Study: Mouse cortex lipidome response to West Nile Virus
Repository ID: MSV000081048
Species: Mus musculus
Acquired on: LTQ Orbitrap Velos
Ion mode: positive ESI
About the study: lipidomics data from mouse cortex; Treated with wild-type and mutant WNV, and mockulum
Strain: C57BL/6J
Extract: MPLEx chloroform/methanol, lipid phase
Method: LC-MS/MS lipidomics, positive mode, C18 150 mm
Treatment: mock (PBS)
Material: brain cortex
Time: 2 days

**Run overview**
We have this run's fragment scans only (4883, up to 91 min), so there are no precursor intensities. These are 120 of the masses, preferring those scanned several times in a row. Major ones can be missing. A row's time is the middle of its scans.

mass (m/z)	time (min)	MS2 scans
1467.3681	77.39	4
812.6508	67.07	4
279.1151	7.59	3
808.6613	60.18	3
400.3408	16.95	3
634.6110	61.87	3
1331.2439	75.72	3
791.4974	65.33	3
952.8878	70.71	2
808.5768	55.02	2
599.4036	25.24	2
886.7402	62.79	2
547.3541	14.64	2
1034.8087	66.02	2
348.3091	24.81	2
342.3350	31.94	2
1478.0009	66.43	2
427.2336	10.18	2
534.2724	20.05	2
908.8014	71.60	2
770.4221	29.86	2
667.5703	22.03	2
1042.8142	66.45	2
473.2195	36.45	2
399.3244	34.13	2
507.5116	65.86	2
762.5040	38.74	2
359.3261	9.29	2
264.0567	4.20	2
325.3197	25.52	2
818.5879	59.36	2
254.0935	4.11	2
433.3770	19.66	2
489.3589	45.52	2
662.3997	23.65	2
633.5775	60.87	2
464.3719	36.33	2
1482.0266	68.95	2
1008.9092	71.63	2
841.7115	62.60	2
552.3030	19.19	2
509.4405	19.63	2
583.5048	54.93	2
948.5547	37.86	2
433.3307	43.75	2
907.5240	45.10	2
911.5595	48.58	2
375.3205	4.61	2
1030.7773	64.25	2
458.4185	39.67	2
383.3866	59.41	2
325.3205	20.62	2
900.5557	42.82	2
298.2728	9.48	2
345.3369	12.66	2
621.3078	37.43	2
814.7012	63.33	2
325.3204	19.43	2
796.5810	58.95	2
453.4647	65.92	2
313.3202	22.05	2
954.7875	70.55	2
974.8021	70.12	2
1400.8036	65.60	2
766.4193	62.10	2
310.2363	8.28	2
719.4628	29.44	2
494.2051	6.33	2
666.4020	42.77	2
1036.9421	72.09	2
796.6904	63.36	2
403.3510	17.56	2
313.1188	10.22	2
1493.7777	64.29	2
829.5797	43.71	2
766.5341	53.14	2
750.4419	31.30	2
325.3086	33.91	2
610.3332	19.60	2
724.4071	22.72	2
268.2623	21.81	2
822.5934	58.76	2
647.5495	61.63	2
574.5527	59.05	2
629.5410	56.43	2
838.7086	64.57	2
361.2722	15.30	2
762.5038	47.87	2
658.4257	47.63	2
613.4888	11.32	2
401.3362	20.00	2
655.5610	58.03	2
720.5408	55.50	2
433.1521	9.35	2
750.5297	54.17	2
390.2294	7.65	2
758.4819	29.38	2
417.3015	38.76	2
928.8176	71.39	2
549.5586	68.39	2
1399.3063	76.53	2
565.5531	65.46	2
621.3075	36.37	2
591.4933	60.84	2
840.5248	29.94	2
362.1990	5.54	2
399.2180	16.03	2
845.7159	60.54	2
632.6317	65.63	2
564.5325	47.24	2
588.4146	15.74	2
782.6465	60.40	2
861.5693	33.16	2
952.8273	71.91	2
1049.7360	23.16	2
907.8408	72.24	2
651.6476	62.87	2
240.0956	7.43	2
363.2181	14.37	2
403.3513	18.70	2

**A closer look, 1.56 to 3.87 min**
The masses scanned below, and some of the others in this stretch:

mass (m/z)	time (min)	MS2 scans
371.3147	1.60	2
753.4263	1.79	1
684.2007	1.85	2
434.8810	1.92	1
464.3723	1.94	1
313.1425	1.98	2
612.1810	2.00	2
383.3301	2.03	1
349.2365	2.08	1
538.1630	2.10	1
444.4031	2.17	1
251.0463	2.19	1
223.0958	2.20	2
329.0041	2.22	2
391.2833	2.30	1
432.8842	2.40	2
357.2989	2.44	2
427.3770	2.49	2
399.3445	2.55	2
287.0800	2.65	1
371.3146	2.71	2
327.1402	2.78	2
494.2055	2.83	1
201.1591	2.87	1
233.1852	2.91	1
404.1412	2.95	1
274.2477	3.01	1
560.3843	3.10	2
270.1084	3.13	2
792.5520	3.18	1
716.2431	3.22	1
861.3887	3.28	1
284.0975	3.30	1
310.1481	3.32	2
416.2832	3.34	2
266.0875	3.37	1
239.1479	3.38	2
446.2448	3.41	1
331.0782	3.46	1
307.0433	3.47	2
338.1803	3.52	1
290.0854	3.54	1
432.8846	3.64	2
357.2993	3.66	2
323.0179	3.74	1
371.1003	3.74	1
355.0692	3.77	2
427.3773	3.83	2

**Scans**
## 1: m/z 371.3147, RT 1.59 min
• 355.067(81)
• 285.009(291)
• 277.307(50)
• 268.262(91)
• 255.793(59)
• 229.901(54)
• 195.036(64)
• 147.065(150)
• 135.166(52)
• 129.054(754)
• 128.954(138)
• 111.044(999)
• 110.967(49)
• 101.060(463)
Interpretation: C22H43O4+; most likely C22H42O4 as [M+H]+. No structure assigned. (p = 0.98). Likely class: Fatty Acyls.
Annotated peaks:
101.060 = C5H9O2+
111.044 = C6H7O2+
129.054 = C6H9O3+
147.065 = C6H11O4+

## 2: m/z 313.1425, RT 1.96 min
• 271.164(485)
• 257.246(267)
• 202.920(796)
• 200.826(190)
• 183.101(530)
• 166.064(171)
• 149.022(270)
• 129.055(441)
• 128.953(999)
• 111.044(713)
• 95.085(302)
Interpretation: Ion formula probably C19H21O4+. This scan alone may not settle the call.

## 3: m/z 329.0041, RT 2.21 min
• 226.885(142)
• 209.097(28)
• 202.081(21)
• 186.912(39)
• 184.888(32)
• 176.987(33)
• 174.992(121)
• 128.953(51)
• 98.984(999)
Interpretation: Reads as inorganic or metal-containing ion. (p = 0.80)

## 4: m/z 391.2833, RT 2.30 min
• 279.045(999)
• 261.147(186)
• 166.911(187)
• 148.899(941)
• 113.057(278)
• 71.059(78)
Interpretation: Ion formula probably C24H39O4+. Much of the strong signal is not assigned to this ion.

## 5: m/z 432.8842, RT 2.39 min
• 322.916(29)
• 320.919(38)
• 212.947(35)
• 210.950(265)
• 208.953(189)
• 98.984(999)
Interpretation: Reads as inorganic or metal-containing ion. (p = 0.80)

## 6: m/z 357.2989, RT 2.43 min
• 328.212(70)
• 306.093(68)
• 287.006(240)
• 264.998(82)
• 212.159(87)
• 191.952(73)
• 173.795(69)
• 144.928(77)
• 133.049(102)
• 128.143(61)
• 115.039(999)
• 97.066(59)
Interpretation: Ion formula probably C21H41O4+. (p = 0.72). Likely class: Fatty Acyls. This scan alone may not settle the call.
Annotated peaks:
97.066 = C6H9O+
115.039 = C5H7O3+
133.049 = C5H9O4+

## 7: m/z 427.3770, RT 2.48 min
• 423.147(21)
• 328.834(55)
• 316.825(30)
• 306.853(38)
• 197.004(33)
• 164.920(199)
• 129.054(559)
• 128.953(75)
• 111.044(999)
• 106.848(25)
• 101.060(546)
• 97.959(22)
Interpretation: C26H51O4+; most likely C26H50O4 as [M+H]+. No structure assigned. (p = 0.97). Likely class: Fatty Acyls.
Annotated peaks:
101.060 = C5H9O2+
111.044 = C6H7O2+
129.054 = C6H9O3+
Candidates for C26H50O4 [M+H]+, with the chance of each:
bis(8-methylnonyl) hexanedioate, CC(C)CCCCCCCOC(=O)CCCCC(=O)OCCCCCCCC(C)C (21%)
didecyl hexanedioate, CCCCCCCCCCOC(=O)CCCCC(=O)OCCCCCCCCCC (8%)
bis(5-methyl-2-propan-2-ylhexyl) hexanedioate, CC(C)CCC(COC(=O)CCCCC(=O)OCC(CCC(C)C)C(C)C)C(C)C (3%)
not listed (68%)

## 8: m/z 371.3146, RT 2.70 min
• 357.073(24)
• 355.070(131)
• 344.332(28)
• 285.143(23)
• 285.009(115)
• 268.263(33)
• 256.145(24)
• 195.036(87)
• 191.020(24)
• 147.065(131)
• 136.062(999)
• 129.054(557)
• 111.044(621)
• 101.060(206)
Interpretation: Ion formula probably C22H43O4+. This scan alone may not settle the call. (p = 0.73).
Annotated peaks:
101.060 = C5H9O2+
111.044 = C6H7O2+
129.054 = C6H9O3+
147.065 = C6H11O4+

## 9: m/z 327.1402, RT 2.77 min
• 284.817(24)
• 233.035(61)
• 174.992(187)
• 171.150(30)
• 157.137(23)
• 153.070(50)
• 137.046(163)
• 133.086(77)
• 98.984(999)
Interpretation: Small ions: 137.046 C5H5N4O+, 133.086 C6H13O3+.

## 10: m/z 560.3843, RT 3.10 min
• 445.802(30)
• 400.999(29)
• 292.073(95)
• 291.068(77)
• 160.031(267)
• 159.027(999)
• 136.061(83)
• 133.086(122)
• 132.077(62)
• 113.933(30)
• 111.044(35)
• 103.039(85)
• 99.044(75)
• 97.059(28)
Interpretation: Small ions: 136.061 C5H6N5+, 133.086 C6H13O3+, 103.039 C4H7O3+, 99.044 C5H7O2+.

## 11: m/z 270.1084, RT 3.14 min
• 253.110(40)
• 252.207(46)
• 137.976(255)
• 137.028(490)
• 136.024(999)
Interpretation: Formula candidates: C12H20N3S2+, score 0.42.

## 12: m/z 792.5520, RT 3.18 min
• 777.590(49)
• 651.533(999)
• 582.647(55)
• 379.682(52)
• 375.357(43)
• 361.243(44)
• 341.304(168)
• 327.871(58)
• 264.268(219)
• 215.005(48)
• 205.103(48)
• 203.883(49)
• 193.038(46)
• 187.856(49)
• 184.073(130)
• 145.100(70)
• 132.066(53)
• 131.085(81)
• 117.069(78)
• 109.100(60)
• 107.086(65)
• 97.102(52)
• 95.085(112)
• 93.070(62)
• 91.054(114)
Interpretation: Composition C45H79NO8P+; not identified further. (p = 0.99). Likely class: Glycerophospholipids.
Annotated peaks:
91.054 = C7H7+
93.070 = C7H9+
95.085 = C7H11+
97.102 = C7H13+
107.086 = C8H11+
109.100 = C8H13+
117.069 = C9H9+
131.085 = C10H11+
132.066 = C5H10NO3+
145.100 = C11H13+
184.073 = C5H15NO4P+
264.268 = C18H34N+
341.304 = C21H41O3+
651.533 = C43H71O4+

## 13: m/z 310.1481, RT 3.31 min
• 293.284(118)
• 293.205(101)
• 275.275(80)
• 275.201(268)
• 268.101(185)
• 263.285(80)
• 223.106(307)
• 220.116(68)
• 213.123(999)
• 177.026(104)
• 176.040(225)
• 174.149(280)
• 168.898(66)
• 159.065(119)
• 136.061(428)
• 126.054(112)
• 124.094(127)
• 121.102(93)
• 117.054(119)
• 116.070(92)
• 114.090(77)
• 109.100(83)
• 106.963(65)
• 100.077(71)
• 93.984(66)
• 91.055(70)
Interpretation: Neutral losses: C3H6 to 268.101. Small ions: 174.149 C9H20NO2+, 117.054 C5H9O3+, 116.070 C5H10NO2+, 109.100 C8H13+.

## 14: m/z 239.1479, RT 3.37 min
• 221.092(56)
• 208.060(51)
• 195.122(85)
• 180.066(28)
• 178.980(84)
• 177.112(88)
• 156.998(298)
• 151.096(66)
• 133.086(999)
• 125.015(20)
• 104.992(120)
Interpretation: [M+H]+ of C10H22O6, probably pentaethylene glycol, OCCOCCOCCOCCOCCO. (p = 0.84). Likely class: Organooxygen compounds.
Annotated peaks:
133.086 = C6H13O3+ from *CCOCCOCCO
151.096 = C6H15O4+ from *OCCOCCOCCO
177.112 = C8H17O4+ from *CCOCCOCCOCCO
195.122 = C8H19O5+ loss of C2H4O
Candidates for C10H22O6 [M+H]+, with the chance of each:
pentaethylene glycol, OCCOCCOCCOCCOCCO (84%)
not listed (16%)

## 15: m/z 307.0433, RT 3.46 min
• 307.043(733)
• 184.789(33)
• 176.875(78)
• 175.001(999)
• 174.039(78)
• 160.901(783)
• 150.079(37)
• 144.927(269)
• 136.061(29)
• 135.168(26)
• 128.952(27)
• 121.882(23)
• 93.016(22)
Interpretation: Ion formula probably C14H11O8+. This scan alone may not settle the call.

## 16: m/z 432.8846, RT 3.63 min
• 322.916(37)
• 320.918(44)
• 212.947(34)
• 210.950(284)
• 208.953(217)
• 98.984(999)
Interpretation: Reads as inorganic or metal-containing ion. (p = 0.80)

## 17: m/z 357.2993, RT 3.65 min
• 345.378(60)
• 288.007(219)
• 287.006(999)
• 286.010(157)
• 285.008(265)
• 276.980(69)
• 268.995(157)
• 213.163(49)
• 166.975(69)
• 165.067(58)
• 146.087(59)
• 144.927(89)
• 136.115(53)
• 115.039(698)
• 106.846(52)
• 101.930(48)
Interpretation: C21H41O4+; most likely C21H40O4 as [M+H]+. No structure assigned. Much of the strong signal is not assigned to this ion.

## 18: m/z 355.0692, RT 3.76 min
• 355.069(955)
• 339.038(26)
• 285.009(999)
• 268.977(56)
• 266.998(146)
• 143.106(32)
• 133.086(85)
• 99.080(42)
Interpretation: Reads as siloxane background ion. (p = 0.95)

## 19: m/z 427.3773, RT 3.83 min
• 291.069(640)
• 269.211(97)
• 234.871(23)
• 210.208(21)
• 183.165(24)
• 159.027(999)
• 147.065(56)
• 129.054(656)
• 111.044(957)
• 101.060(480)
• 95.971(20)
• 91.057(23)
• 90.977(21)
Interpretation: Composition C26H51O4+; not identified further. (p = 1.00). Likely class: Fatty Acyls.
Annotated peaks:
101.060 = C5H9O2+
111.044 = C6H7O2+
129.054 = C6H9O3+
147.065 = C6H11O4+
269.211 = C16H29O3+

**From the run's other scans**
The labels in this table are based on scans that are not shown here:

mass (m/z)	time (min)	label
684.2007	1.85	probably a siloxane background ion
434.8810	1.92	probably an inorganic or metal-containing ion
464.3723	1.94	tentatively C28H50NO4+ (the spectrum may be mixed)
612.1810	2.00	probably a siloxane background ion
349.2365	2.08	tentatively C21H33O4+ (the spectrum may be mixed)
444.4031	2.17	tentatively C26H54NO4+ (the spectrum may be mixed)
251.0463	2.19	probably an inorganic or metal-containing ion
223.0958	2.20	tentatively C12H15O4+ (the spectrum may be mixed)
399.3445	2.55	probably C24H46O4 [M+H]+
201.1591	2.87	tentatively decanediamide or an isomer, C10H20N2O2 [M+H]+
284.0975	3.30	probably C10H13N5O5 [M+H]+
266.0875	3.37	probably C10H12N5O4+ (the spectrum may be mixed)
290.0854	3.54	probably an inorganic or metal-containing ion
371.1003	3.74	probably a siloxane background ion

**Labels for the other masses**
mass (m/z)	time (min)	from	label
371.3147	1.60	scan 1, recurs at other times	probably C22H42O4 [M+H]+ (perhaps background, or a peak's tail)
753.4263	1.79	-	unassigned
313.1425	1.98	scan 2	tentatively C19H21O4+
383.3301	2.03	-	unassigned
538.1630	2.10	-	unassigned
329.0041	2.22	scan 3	probably an inorganic or metal-containing ion
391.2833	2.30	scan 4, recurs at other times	tentatively C24H39O4+ (the spectrum may be mixed) (perhaps background, or a peak's tail)
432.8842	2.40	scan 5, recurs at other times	probably an inorganic or metal-containing ion (perhaps background, or a peak's tail)
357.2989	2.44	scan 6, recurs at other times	tentatively C21H41O4+ (perhaps background, or a peak's tail)
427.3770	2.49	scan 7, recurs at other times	probably C26H50O4 [M+H]+ (perhaps background, or a peak's tail)
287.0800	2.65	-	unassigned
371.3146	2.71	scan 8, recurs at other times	tentatively C22H43O4+ (perhaps background, or a peak's tail)
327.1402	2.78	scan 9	unassigned
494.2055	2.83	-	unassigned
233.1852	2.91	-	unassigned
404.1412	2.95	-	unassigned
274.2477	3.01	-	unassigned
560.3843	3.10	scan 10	unassigned
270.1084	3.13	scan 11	unassigned
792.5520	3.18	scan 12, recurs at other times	C45H79NO8P+ (perhaps background, or a peak's tail)
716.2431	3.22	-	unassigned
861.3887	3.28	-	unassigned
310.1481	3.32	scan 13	unassigned
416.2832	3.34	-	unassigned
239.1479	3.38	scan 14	likely pentaethylene glycol, C10H22O6 [M+H]+, usually a lab contaminant
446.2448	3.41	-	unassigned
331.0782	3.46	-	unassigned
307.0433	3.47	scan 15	tentatively C14H11O8+
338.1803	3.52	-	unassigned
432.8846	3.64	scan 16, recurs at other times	probably an inorganic or metal-containing ion (perhaps background, or a peak's tail)
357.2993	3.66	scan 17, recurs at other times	probably C21H40O4 [M+H]+ (the spectrum may be mixed) (perhaps background, or a peak's tail)
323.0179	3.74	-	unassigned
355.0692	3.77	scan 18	probably a siloxane background ion
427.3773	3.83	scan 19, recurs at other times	C26H51O4+ (perhaps background, or a peak's tail)